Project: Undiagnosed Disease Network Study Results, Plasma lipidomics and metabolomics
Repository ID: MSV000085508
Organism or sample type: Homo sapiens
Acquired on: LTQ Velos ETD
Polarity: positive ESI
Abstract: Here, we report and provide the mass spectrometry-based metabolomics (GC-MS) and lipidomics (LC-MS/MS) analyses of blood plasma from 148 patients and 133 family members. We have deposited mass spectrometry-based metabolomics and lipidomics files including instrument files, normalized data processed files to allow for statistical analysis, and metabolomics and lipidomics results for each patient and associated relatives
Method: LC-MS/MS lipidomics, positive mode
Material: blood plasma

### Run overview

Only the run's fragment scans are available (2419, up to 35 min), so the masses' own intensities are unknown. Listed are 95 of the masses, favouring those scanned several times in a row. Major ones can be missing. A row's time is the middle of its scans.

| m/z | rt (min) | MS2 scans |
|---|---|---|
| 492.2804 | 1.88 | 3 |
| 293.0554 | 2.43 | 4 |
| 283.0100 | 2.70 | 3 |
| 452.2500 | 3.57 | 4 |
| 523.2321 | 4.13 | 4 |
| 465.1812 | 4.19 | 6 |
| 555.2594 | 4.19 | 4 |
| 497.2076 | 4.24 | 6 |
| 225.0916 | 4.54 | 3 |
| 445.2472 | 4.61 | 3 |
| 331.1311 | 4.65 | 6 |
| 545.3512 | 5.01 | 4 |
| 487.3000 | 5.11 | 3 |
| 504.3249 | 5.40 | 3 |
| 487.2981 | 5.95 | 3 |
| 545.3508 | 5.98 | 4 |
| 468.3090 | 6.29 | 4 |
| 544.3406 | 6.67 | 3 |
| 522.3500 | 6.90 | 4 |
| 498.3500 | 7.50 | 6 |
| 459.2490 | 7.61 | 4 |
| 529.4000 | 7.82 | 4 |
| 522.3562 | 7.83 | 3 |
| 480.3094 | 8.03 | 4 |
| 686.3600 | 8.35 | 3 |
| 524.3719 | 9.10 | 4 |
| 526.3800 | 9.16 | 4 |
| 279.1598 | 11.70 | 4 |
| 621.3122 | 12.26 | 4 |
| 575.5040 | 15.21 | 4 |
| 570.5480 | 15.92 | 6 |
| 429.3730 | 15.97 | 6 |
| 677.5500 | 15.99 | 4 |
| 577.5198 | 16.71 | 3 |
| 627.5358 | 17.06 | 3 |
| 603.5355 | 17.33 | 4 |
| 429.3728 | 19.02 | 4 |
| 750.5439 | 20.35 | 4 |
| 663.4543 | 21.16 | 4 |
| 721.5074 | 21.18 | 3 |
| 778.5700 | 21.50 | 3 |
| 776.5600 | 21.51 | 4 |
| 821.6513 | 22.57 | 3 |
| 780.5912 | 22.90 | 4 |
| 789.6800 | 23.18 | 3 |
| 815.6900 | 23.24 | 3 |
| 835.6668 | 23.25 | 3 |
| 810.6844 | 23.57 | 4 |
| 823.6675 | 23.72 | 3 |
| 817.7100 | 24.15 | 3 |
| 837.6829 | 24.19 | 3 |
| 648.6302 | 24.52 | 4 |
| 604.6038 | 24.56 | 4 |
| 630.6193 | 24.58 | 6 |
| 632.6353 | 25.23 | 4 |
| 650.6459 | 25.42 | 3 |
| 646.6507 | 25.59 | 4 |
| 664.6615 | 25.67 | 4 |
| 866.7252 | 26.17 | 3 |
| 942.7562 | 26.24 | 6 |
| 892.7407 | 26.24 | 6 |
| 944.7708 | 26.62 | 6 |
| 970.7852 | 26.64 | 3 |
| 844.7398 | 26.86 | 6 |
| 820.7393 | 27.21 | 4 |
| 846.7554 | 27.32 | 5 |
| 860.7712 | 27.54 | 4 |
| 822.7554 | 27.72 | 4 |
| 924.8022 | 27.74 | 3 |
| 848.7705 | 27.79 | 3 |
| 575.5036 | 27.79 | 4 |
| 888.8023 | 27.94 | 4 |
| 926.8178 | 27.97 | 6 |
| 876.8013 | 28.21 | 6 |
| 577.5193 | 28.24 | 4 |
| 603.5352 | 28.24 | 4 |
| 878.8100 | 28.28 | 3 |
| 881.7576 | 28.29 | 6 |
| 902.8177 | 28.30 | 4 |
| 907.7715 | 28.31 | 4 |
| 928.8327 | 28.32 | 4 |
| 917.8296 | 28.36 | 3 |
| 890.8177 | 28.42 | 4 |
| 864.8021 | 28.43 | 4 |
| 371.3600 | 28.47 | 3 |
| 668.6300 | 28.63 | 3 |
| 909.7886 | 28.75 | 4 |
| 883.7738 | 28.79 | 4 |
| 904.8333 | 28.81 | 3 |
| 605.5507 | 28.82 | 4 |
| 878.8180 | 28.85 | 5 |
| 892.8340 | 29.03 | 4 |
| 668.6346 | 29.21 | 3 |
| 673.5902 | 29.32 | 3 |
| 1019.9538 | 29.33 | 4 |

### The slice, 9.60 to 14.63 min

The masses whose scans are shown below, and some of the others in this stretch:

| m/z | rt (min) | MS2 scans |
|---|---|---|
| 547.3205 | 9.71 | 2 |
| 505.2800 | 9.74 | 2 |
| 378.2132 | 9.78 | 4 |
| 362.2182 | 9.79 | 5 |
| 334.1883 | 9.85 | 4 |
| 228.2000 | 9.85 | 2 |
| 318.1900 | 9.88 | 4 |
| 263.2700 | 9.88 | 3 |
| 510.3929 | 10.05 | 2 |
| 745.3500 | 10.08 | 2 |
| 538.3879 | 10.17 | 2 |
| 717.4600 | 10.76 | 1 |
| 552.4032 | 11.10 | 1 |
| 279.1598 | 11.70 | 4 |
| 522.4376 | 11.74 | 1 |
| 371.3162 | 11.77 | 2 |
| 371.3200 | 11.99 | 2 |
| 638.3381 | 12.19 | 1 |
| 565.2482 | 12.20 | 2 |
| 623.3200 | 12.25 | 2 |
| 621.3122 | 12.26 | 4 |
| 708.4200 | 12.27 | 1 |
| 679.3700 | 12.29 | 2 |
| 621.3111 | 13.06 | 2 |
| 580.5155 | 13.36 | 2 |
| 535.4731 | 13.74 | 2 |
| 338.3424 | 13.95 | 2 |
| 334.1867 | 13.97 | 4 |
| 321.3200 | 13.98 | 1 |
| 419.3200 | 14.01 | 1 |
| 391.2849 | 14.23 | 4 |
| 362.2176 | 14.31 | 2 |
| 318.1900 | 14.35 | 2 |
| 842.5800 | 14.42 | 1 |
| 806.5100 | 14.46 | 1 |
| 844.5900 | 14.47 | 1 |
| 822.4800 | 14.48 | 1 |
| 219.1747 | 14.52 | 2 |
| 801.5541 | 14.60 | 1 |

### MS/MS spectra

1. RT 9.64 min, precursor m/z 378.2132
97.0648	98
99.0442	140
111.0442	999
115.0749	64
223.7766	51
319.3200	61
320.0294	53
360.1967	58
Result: Ion formula probably C17H32NO8+. A better scan would help confirm this. Confidence 0.73.
Assigned peaks:
  97.0648 C6H9O+
  99.0442 C5H7O2+
  111.0442 C6H7O2+
  115.0749 C6H11O2+

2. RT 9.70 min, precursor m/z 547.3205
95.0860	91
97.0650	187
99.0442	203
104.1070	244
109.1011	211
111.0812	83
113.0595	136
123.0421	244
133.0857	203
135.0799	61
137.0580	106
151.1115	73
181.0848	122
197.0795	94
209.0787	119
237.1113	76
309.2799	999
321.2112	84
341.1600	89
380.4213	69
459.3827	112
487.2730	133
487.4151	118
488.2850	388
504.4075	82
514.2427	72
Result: By mass alone: 111.0812 C7H11O+, 109.1011 C8H13+, 104.1070 C5H14NO+, 99.0442 C5H7O2+, 97.0650 C6H9O+, 95.0860 C7H11+.

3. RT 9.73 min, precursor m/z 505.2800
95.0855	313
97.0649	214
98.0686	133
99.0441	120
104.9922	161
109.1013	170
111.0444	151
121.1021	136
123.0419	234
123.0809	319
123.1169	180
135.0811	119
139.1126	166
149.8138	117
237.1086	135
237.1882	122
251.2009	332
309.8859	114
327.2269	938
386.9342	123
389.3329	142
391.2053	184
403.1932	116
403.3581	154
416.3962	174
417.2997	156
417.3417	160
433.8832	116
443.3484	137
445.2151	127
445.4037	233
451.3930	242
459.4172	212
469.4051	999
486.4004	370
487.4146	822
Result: By mass alone: 139.1126 C9H15O+, 135.0811 C9H11O+, 123.1169 C9H15+, 123.0809 C8H11O+, 121.1021 C9H13+, 111.0444 C6H7O2+, 109.1013 C8H13+, 99.0441 C5H7O2+, 97.0649 C6H9O+, 95.0855 C7H11+.

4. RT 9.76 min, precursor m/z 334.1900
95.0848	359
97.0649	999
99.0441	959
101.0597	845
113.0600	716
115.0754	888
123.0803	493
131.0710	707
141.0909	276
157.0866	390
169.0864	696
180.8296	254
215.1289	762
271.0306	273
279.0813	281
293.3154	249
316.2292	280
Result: By mass alone: 157.0866 C8H13O3+, 131.0710 C6H11O3+, 115.0754 C6H11O2+, 113.0600 C6H9O2+, 101.0597 C5H9O2+, 99.0441 C5H7O2+, 97.0649 C6H9O+.

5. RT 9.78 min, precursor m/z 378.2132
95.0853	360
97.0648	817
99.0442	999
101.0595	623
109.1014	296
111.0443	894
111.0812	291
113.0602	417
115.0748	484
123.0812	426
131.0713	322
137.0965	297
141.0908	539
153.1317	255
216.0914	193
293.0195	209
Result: Ion formula probably C17H32NO8+. A better scan would help confirm this. Confidence 0.71.
Assigned peaks:
  95.0853 C7H11+
  97.0648 C6H9O+
  99.0442 C5H7O2+
  101.0595 C5H9O2+
  109.1014 C8H13+
  111.0443 C6H7O2+
  111.0812 C7H11O+
  113.0602 C6H9O2+
  115.0748 C6H11O2+
  123.0812 C8H11O+
  131.0713 C6H11O3+
  137.0965 C9H13O+
  141.0908 C8H13O2+

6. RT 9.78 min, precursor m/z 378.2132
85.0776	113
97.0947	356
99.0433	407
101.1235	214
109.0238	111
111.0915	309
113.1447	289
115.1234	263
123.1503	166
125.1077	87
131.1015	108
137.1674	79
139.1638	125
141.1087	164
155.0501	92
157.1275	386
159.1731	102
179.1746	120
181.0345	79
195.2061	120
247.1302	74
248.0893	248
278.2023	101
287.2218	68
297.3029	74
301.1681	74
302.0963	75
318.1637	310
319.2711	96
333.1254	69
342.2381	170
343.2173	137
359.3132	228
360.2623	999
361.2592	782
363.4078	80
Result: Ion formula probably C17H32NO8+. A better scan would help confirm this.

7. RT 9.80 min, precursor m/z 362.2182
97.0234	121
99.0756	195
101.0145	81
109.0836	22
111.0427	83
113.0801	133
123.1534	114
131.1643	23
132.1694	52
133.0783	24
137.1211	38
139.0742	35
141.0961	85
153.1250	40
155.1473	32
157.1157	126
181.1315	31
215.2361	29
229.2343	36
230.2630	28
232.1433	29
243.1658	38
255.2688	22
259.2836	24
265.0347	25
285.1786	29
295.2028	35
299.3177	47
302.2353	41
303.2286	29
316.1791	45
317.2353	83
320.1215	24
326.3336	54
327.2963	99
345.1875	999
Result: The ion is C17H32NO7+. A better scan would help confirm this.

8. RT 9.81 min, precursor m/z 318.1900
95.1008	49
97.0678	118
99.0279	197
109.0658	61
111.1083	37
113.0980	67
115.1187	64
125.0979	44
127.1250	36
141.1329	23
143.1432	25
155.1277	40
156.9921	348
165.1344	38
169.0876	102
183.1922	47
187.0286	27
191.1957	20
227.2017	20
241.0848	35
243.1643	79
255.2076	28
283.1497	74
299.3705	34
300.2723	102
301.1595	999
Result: The ion is C15H28NO6+. A better scan would help confirm this.

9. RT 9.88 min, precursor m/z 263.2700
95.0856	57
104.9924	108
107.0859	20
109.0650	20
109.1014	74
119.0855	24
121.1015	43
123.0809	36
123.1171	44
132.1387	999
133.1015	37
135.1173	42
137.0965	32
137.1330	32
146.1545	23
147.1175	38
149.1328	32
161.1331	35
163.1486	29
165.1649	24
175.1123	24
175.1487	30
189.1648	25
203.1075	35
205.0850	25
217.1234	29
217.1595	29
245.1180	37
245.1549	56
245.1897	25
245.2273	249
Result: Ion formula probably C14H35N2O2+. Confidence 0.74.
Assigned peaks:
  95.0856 C7H11+
  109.1014 C8H13+
  121.1015 C9H13+
  123.1171 C9H15+
  132.1387 C7H18NO+
  135.1173 C10H15+

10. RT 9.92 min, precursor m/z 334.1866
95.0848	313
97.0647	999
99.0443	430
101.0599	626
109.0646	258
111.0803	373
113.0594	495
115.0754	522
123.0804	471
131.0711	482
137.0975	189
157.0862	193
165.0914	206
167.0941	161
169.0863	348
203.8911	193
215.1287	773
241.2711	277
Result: Ion formula probably C15H28NO7+. The call may need more than this one scan. Confidence 0.80.
Assigned peaks:
  95.0848 C7H11+
  97.0647 C6H9O+
  99.0443 C5H7O2+
  101.0599 C5H9O2+
  109.0646 C7H9O+
  111.0803 C7H11O+
  113.0594 C6H9O2+
  115.0754 C6H11O2+
  123.0804 C8H11O+
  131.0711 C6H11O3+
  157.0862 C8H13O3+
  165.0914 C10H13O2+
  167.0941 C9H13NO2+•
  169.0863 C9H13O3+
  215.1287 C11H19O4+

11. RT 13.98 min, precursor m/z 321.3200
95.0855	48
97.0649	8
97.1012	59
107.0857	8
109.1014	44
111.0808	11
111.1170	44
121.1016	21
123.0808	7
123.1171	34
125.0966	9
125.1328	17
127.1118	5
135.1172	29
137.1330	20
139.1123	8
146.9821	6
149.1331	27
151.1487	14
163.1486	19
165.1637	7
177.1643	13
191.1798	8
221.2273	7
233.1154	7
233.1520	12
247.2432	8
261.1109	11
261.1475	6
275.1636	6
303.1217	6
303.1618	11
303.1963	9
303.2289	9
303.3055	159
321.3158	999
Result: By mass alone: 121.1016 C9H13+, 111.1170 C8H15+, 111.0808 C7H11O+, 109.1014 C8H13+, 107.0857 C8H11+, 97.1012 C7H13+, 97.0649 C6H9O+, 95.0855 C7H11+.

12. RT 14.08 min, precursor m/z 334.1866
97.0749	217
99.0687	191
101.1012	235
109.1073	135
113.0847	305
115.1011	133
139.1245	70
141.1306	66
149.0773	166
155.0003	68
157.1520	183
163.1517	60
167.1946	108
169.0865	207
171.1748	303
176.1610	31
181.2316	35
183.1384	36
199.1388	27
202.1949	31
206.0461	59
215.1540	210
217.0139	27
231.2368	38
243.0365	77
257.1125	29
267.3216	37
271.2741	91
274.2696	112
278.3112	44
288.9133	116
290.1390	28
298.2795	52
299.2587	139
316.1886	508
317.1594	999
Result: Precursor loses NH3 to 317.1594. By mass alone: 171.1748 C11H23O+.

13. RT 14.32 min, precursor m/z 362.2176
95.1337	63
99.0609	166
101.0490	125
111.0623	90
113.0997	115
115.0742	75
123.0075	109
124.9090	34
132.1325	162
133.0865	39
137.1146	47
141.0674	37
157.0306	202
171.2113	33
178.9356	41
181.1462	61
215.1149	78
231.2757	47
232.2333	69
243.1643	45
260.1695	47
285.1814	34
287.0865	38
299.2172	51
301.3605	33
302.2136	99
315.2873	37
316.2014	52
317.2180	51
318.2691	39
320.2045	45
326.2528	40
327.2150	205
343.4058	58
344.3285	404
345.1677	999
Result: The ion is C17H32NO7+. A better scan would help confirm this. Much of the strong signal is not assigned to this ion.

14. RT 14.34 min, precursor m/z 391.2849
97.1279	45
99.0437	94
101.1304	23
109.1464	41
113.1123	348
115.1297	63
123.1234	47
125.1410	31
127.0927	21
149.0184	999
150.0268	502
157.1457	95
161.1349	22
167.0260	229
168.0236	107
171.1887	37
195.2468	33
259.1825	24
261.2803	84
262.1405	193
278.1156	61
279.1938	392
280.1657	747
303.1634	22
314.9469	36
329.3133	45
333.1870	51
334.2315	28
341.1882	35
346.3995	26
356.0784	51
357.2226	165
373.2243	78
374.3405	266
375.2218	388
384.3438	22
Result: Ion formula probably C24H39O4+. Much of the strong signal is not assigned to this ion.

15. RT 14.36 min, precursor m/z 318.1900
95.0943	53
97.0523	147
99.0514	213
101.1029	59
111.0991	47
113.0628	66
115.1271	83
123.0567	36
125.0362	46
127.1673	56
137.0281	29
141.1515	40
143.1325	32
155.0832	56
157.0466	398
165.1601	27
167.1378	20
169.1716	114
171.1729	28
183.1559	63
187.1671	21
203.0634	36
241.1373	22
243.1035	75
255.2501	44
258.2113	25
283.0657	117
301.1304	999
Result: The ion is C15H28NO6+. A better scan would help confirm this. Much of the strong signal is not assigned to this ion.

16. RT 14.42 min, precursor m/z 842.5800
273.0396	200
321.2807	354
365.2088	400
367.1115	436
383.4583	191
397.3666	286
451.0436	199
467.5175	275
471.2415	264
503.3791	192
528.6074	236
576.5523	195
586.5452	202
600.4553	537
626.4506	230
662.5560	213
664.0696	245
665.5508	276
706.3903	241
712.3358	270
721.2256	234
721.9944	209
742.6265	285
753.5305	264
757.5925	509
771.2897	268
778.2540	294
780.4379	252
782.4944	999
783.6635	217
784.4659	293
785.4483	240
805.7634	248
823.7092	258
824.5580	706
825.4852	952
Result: Ion formula probably C50H76N5O6+. Another ion of the same compound would help confirm this.

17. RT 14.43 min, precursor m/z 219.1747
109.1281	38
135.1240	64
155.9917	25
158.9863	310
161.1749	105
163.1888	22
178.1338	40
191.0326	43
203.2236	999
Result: Ion formula probably C15H23O+. A better scan would help confirm this. Much of the strong signal is not assigned to this ion.

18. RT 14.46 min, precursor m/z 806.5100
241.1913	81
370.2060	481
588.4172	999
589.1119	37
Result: Ion C48H69N3NaO6+, likely [M+Na]+ of C48H69N3O6; structure open. Confidence 0.75. Likely class: Benzene and substituted derivatives. A better scan would help confirm this.
Assigned peaks:
  241.1913 C13H25N2O2+
  370.2060 C25H26N2O+•

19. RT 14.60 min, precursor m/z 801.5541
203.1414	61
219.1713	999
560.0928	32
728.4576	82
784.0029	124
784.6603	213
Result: [M+NH4]+ of C48H69N3O6; best candidate, uncertain: Irganox 3114, CC(C)(C)c1cc(Cn2c(=O)n(Cc3cc(C(C)(C)C)c(O)c(C(C)(C)C)c3)c(=O)n(Cc3cc(C(C)(C)C)c(O)c(C(C)(C)C)c3)c2=O)cc(C(C)(C)C)c1O. Confidence 0.66.
Assigned peaks:
  219.1713 C10H23N2O3+
Possible structures for C48H69N3O6 [M+NH4]+ (probability):
  Irganox 3114, CC(C)(C)c1cc(Cn2c(=O)n(Cc3cc(C(C)(C)C)c(O)c(C(C)(C)C)c3)c(=O)n(Cc3cc(C(C)(C)C)c(O)c(C(C)(C)C)c3)c2=O)cc(C(C)(C)C)c1O: 0.66
  other: 0.34

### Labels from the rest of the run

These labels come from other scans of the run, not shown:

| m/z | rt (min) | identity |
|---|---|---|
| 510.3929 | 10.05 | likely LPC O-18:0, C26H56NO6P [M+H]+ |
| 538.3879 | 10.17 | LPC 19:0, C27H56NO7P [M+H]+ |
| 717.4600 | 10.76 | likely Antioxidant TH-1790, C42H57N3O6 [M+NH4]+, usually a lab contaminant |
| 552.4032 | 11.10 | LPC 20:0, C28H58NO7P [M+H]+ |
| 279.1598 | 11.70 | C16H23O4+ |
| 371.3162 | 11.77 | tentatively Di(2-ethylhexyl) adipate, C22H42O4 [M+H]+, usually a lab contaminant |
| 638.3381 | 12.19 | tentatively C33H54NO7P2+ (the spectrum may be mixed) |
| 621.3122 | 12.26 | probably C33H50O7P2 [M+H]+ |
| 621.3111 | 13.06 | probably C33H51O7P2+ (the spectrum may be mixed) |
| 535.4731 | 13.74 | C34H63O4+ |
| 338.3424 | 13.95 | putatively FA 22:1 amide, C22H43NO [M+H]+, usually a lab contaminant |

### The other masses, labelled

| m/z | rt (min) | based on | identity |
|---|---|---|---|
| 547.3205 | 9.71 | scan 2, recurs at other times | unknown (perhaps background, or a peak's tail) |
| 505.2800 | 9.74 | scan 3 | unknown |
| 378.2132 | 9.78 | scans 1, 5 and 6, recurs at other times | tentatively C17H32NO8+ (perhaps background, or a peak's tail) |
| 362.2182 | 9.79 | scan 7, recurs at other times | probably C17H32NO7+ (perhaps background, or a peak's tail) |
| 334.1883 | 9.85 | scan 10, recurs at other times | tentatively C15H28NO7+ (perhaps background, or a peak's tail) |
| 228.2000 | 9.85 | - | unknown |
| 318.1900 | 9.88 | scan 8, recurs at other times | probably C15H28NO6+ (perhaps background, or a peak's tail) |
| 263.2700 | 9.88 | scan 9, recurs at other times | tentatively C14H35N2O2+ (perhaps background, or a peak's tail) |
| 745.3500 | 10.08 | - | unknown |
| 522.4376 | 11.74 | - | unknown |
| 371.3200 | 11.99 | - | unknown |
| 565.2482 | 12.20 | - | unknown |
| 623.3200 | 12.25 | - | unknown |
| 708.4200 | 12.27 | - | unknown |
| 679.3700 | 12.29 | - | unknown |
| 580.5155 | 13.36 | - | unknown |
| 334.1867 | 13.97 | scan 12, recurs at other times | unknown (perhaps background, or a peak's tail) |
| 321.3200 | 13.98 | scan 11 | unknown |
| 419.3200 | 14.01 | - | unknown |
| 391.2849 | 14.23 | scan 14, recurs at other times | tentatively C24H39O4+ (the spectrum may be mixed) (perhaps background, or a peak's tail) |
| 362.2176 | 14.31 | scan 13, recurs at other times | probably C17H32NO7+ (the spectrum may be mixed) (perhaps background, or a peak's tail) |
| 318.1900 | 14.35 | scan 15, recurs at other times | probably C15H28NO6+ (the spectrum may be mixed) (perhaps background, or a peak's tail) |
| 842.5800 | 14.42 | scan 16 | tentatively C50H76N5O6+ |
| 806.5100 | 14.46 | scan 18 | probably C48H69N3O6 [M+Na]+ |
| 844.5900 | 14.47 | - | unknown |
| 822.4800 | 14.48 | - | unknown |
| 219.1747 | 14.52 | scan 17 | tentatively C15H23O+ (the spectrum may be mixed) |
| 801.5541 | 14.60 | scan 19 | tentatively Irganox 3114, C48H69N3O6 [M+NH4]+, usually a lab contaminant |